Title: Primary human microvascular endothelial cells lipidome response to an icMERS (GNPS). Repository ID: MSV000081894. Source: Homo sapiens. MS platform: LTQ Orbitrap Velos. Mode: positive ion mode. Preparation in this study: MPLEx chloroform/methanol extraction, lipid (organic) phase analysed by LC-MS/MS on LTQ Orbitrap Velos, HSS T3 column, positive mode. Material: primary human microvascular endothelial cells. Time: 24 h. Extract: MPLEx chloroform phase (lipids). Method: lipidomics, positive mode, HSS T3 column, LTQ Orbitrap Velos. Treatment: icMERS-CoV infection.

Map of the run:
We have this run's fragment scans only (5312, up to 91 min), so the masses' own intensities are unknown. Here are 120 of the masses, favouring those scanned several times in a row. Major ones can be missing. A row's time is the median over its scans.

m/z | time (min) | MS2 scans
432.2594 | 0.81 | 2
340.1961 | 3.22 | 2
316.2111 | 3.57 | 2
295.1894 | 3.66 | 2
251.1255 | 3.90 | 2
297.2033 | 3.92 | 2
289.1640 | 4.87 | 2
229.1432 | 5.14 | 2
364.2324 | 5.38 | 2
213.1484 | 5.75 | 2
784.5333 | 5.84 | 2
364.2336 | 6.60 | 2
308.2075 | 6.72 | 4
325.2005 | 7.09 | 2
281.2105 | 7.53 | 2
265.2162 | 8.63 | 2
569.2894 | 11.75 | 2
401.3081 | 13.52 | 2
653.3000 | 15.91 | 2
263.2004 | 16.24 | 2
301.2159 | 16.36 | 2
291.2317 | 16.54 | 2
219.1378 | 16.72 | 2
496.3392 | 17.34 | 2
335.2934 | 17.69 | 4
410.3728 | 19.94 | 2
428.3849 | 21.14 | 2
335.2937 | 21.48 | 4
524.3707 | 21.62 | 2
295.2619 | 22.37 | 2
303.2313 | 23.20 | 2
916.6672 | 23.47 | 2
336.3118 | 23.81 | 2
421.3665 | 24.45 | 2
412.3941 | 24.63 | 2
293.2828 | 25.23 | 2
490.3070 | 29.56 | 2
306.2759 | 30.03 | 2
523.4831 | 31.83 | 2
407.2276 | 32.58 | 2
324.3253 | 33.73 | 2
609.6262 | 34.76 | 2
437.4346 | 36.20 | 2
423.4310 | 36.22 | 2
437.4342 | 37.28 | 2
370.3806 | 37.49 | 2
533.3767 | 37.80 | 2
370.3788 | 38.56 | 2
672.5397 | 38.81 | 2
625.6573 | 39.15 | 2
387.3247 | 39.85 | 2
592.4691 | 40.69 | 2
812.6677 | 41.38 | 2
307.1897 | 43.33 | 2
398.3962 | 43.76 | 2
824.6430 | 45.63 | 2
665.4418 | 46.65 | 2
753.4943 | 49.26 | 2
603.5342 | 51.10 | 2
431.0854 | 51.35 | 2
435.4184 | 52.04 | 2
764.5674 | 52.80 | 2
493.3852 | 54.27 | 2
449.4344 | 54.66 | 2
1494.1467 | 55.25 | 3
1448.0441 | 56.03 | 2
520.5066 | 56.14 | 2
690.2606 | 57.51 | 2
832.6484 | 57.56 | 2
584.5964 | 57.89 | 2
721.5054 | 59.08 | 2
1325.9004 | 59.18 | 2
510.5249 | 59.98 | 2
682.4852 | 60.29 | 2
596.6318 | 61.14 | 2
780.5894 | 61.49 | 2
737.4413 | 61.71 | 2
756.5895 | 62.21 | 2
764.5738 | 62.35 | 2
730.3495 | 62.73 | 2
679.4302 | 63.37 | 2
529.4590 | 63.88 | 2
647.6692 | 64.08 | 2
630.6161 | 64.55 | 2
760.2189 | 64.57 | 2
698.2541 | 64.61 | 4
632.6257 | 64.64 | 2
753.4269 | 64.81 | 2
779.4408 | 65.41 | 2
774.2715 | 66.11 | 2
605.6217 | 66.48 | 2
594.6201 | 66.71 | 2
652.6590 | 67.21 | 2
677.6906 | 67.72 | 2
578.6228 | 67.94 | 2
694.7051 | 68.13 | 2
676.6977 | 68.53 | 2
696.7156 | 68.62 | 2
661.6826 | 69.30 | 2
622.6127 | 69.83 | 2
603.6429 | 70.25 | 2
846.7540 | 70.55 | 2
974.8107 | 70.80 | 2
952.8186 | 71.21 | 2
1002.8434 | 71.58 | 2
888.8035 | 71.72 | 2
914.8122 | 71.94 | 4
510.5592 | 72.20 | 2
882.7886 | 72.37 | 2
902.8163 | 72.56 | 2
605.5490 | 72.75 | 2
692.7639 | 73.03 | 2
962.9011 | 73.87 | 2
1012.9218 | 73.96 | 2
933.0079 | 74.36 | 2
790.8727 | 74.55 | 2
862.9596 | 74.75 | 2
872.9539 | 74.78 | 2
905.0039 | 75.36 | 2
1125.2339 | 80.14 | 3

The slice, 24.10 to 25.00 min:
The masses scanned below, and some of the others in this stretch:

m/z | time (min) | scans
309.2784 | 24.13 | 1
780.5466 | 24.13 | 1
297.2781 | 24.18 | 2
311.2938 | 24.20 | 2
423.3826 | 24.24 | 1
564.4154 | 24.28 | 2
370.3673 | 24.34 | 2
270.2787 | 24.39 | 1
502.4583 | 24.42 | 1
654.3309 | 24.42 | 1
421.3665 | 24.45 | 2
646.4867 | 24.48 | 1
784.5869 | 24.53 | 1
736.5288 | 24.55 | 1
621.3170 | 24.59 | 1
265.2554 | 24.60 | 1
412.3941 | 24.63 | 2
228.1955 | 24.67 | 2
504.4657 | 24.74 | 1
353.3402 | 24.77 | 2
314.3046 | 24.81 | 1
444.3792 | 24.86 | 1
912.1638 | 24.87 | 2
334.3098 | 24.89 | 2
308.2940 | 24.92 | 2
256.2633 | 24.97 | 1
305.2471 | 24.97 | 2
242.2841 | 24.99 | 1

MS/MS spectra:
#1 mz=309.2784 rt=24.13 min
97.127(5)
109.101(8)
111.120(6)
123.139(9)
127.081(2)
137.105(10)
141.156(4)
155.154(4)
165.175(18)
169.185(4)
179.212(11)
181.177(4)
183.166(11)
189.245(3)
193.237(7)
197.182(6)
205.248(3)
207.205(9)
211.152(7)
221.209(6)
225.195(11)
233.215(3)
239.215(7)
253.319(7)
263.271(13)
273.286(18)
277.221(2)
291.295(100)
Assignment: Tentative composition C20H37O2+. Much of the strong signal is not assigned to this ion.

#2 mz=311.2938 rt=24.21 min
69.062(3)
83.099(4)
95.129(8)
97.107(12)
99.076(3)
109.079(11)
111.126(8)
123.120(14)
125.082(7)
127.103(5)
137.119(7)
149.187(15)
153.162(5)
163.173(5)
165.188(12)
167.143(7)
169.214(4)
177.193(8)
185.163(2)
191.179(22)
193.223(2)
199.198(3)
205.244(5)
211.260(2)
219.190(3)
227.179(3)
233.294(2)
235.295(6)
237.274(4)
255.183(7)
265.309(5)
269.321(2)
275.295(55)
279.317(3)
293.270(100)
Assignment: Tentative composition C20H39O2+. Much of the strong signal is not assigned to this ion.

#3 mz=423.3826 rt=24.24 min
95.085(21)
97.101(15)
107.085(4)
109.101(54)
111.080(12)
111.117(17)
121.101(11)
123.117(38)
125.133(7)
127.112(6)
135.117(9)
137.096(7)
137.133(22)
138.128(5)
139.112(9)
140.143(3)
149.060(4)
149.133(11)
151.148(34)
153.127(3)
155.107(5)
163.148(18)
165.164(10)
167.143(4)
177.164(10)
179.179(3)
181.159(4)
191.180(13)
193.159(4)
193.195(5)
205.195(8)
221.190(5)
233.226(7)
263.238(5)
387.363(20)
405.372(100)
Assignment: Ion formula C27H51O3+; adduct and structure open.
Assigned peaks:
405.372: C27H49O2+
387.363: C27H47O+
263.238: C18H31O+
233.226: C17H29+
221.190: C15H25O+
205.195: C15H25+
193.195: C14H25+
193.159: C13H21O+
191.180: C14H23+
177.164: C13H21+
165.164: C12H21+
163.148: C12H19+
155.107: C9H15O2+
151.148: C11H19+
149.133: C11H17+
139.112: C9H15O+
137.133: C10H17+
137.096: C9H13O+
135.117: C10H15+
127.112: C8H15O+
125.133: C9H17+
123.117: C9H15+
121.101: C9H13+
111.117: C8H15+
111.080: C7H11O+
109.101: C8H13+
97.101: C7H13+
95.085: C7H11+

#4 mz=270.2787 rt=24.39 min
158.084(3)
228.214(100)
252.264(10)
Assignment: Tentative composition C17H36NO+. Much of the strong signal is not assigned to this ion.

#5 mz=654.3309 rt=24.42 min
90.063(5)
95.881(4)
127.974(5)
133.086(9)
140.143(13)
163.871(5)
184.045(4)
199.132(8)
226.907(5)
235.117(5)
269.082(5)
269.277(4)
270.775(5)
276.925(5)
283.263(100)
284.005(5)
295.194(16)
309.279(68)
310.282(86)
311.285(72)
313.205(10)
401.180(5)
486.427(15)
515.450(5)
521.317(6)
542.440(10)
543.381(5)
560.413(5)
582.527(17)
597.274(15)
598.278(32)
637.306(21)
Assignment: Formula only (level 4): C35H40FN9O3, [M+H]+.
Assigned peaks:
637.306: C35H38FN8O3+
598.278: C32H35FN8O3+•
597.274: C32H34FN8O3+
313.205: C17H28FNO3+•
295.194: C15H24FN4O+
140.143: C9H18N+

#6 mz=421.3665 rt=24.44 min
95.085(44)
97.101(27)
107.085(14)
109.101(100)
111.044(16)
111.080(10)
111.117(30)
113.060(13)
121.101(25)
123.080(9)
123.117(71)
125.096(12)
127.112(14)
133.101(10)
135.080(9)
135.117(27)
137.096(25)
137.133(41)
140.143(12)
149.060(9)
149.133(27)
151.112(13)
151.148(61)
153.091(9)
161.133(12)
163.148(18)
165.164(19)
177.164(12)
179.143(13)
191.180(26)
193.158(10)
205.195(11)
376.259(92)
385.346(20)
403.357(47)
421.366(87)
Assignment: Ion formula C27H49O3+; adduct and structure open.
Assigned peaks:
421.366: C27H49O3+ precursor
403.357: C27H47O2+
385.346: C27H45O+
205.195: C15H25+
193.158: C13H21O+
191.180: C14H23+
179.143: C12H19O+
177.164: C13H21+
165.164: C12H21+
163.148: C12H19+
161.133: C12H17+
153.091: C9H13O2+
151.148: C11H19+
151.112: C10H15O+
149.133: C11H17+
149.060: C9H9O2+
137.133: C10H17+
137.096: C9H13O+
135.117: C10H15+
135.080: C9H11O+
133.101: C10H13+
127.112: C8H15O+
125.096: C8H13O+
123.117: C9H15+
123.080: C8H11O+
121.101: C9H13+
113.060: C6H9O2+
111.117: C8H15+
111.080: C7H11O+
111.044: C6H7O2+
109.101: C8H13+
107.085: C8H11+
97.101: C7H13+
95.085: C7H11+

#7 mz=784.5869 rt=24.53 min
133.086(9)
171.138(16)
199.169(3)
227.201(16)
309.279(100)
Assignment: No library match. No confident formula. Low-mass fragments fit 171.138 C10H19O2+, 133.086 C6H13O3+.

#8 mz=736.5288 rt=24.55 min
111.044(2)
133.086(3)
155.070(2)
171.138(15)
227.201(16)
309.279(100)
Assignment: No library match. Ranked ion formulas (unconfirmed): C49H70NO4+, score 0.53; C42H75NO7P+, score 0.09. Assuming C49H70NO4+: peaks explained: 309.279 C20H37O2+, 227.201 C14H27O2+, 171.138 C10H19O2+.

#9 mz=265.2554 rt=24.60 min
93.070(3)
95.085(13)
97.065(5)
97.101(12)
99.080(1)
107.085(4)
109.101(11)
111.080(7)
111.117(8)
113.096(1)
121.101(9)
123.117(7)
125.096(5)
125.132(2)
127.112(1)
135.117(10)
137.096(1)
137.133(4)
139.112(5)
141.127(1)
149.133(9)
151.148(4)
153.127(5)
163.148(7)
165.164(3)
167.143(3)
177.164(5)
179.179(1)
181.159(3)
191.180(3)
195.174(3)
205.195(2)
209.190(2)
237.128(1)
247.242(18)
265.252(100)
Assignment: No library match. No confident formula.

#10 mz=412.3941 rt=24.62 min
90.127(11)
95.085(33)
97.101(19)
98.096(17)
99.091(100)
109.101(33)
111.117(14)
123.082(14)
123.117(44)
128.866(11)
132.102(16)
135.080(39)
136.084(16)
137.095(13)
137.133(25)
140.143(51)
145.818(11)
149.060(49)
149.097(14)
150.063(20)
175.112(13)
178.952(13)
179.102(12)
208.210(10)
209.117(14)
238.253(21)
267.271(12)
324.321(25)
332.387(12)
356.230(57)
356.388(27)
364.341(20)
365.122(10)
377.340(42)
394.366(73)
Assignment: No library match. No confident formula. Low-mass fragments fit 140.143 C9H18N+, 137.133 C10H17+, 132.102 C6H14NO2+, 123.117 C9H15+, 111.117 C8H15+, 109.101 C8H13+, 99.091 C5H11N2+, 98.096 C6H12N+, 97.101 C7H13+, 95.085 C7H11+.

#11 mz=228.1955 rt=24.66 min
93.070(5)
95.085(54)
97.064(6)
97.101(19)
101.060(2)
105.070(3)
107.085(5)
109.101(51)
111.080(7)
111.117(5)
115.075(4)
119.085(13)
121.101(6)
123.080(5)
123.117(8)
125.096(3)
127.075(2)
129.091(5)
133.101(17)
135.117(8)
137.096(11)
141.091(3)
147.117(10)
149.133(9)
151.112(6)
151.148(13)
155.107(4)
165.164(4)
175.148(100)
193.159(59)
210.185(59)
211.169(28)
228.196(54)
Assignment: Ion formula C13H26NO2+; adduct and structure open. Class: Fatty Acyls.
Assigned peaks:
228.196: C13H26NO2+ precursor
211.169: C13H23O2+
210.185: C13H24NO+
193.159: C13H21O+
175.148: C13H19+
165.164: C12H21+
151.148: C11H19+
151.112: C10H15O+
149.133: C11H17+
147.117: C11H15+
135.117: C10H15+
133.101: C10H13+
129.091: C7H13O2+
123.117: C9H15+
123.080: C8H11O+
121.101: C9H13+
119.085: C9H11+
111.117: C8H15+
111.080: C7H11O+
109.101: C8H13+
107.085: C8H11+
97.101: C7H13+
97.064: C6H9O+
95.085: C7H11+
93.070: C7H9+

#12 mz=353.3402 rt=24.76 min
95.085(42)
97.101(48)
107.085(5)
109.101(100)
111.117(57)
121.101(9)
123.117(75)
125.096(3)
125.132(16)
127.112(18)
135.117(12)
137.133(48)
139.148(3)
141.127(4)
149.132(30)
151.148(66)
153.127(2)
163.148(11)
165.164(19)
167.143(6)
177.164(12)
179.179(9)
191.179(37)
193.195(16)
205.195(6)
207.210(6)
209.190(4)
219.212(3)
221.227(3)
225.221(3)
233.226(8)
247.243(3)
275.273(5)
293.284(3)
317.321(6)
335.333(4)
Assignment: Ion C23H45O2+, likely [M+H]+ of C23H44O2; structure open.
Assigned peaks:
317.321: C23H41+
275.273: C20H35+
207.210: C15H27+
193.195: C14H25+
191.179: C14H23+
179.179: C13H23+
177.164: C13H21+
167.143: C11H19O+
165.164: C12H21+
163.148: C12H19+
151.148: C11H19+
149.132: C11H17+
137.133: C10H17+
135.117: C10H15+
127.112: C8H15O+
125.132: C9H17+
123.117: C9H15+
121.101: C9H13+
111.117: C8H15+
109.101: C8H13+
107.085: C8H11+
97.101: C7H13+
95.085: C7H11+

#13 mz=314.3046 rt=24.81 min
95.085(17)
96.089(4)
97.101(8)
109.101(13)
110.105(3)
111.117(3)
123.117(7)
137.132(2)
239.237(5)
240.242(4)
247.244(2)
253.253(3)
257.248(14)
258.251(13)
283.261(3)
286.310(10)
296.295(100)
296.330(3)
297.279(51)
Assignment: Formula C19H39NO2, ion [M+H]+. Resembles Heptadecanoyl Ethanolamide (CCCCCCCCCCCCCCCCC(=O)NCCO) but not peak for peak; possibly an isomer. Chain isomers are possible. (Organonitrogen compounds).
Assigned peaks:
297.279: C19H37O2+
296.295: C19H38NO+
253.253: C17H33O+
123.117: C9H15+
111.117: C8H15+
109.101: C8H13+
97.101: C7H13+
95.085: C7H11+

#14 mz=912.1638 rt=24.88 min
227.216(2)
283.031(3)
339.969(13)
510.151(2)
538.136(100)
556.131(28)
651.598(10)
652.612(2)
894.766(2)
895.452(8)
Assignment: Tentatively 3-Hydroxy-3-methylglutaryl-CoA, CC(O)(CC(=O)O)CC(=O)SCCNC(=O)CCNC(=O)C(O)C(C)(C)COP(=O)(O)OP(=O)(O)OCC1OC(n2cnc3c(N)ncnc32)C(O)C1OP(=O)(O)O or a related isomer (C27H44N7O20P3S, [M+H]+).
Possible structures for C27H44N7O20P3S [M+H]+ (probability):
47% 3-Hydroxy-3-methylglutaryl-CoA, CC(O)(CC(=O)O)CC(=O)SCCNC(=O)CCNC(=O)C(O)C(C)(C)COP(=O)(O)OP(=O)(O)OCC1OC(n2cnc3c(N)ncnc32)C(O)C1OP(=O)(O)O
53% not listed

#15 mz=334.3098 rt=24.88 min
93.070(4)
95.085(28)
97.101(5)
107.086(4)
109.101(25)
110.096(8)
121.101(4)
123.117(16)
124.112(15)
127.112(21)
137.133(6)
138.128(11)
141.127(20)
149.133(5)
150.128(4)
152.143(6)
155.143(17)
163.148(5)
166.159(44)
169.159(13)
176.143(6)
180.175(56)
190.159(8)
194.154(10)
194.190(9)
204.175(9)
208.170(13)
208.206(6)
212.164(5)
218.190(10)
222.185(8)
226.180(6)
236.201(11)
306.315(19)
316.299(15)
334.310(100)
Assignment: Ion formula C22H40NO+; adduct and structure open.
Assigned peaks:
334.310: C22H40NO+ precursor
316.299: C22H38N+
306.315: C21H40N+
236.201: C15H26NO+
222.185: C14H24NO+
218.190: C15H24N+
208.206: C14H26N+
208.170: C13H22NO+
204.175: C14H22N+
194.190: C13H24N+
194.154: C12H20NO+
190.159: C13H20N+
180.175: C12H22N+
176.143: C12H18N+
169.159: C11H21O+
166.159: C11H20N+
163.148: C12H19+
155.143: C10H19O+
152.143: C10H18N+
150.128: C10H16N+
149.133: C11H17+
141.127: C9H17O+
138.128: C9H16N+
137.133: C10H17+
127.112: C8H15O+
124.112: C8H14N+
123.117: C9H15+
121.101: C9H13+
110.096: C7H12N+
109.101: C8H13+
107.086: C8H11+
97.101: C7H13+
95.085: C7H11+
93.070: C7H9+

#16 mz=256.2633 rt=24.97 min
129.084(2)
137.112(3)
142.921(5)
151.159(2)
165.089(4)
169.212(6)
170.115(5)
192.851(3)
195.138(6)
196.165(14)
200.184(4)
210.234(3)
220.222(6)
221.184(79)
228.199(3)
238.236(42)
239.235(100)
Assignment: Tentative composition C16H34NO+. Much of the strong signal is not assigned to this ion.

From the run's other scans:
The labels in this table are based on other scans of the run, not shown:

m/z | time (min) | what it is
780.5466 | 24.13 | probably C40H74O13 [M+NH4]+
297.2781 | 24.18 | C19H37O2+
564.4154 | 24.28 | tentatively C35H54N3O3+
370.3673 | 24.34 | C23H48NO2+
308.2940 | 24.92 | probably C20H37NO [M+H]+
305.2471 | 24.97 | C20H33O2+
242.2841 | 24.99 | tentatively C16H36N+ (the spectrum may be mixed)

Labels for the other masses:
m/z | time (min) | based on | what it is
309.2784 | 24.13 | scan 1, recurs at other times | tentatively C20H37O2+ (the spectrum may be mixed) (perhaps background, or a peak's tail)
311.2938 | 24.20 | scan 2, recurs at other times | tentatively C20H39O2+ (the spectrum may be mixed) (perhaps background, or a peak's tail)
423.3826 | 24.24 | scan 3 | C27H51O3+
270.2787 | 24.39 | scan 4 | tentatively C17H36NO+ (the spectrum may be mixed)
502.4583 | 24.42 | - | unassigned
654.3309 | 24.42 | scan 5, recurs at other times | probably C35H40FN9O3 [M+H]+ (perhaps background, or a peak's tail)
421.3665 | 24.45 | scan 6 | C27H49O3+
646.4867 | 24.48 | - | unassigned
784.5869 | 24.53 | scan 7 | unassigned
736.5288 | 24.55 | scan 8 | unassigned
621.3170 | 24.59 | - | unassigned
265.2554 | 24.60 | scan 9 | unassigned
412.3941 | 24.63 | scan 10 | unassigned
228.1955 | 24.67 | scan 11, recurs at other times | C13H26NO2+ (perhaps background, or a peak's tail)
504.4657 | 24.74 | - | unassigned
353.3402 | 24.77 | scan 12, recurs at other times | probably C23H44O2 [M+H]+ (perhaps background, or a peak's tail)
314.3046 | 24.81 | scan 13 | tentatively Heptadecanoyl Ethanolamide or an isomer, C19H39NO2 [M+H]+
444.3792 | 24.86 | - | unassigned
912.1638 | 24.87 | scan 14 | tentatively 3-Hydroxy-3-methylglutaryl-CoA or an isomer, C27H44N7O20P3S [M+H]+
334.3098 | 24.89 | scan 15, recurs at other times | C22H40NO+ (perhaps background, or a peak's tail)
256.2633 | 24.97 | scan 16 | tentatively C16H34NO+ (the spectrum may be mixed)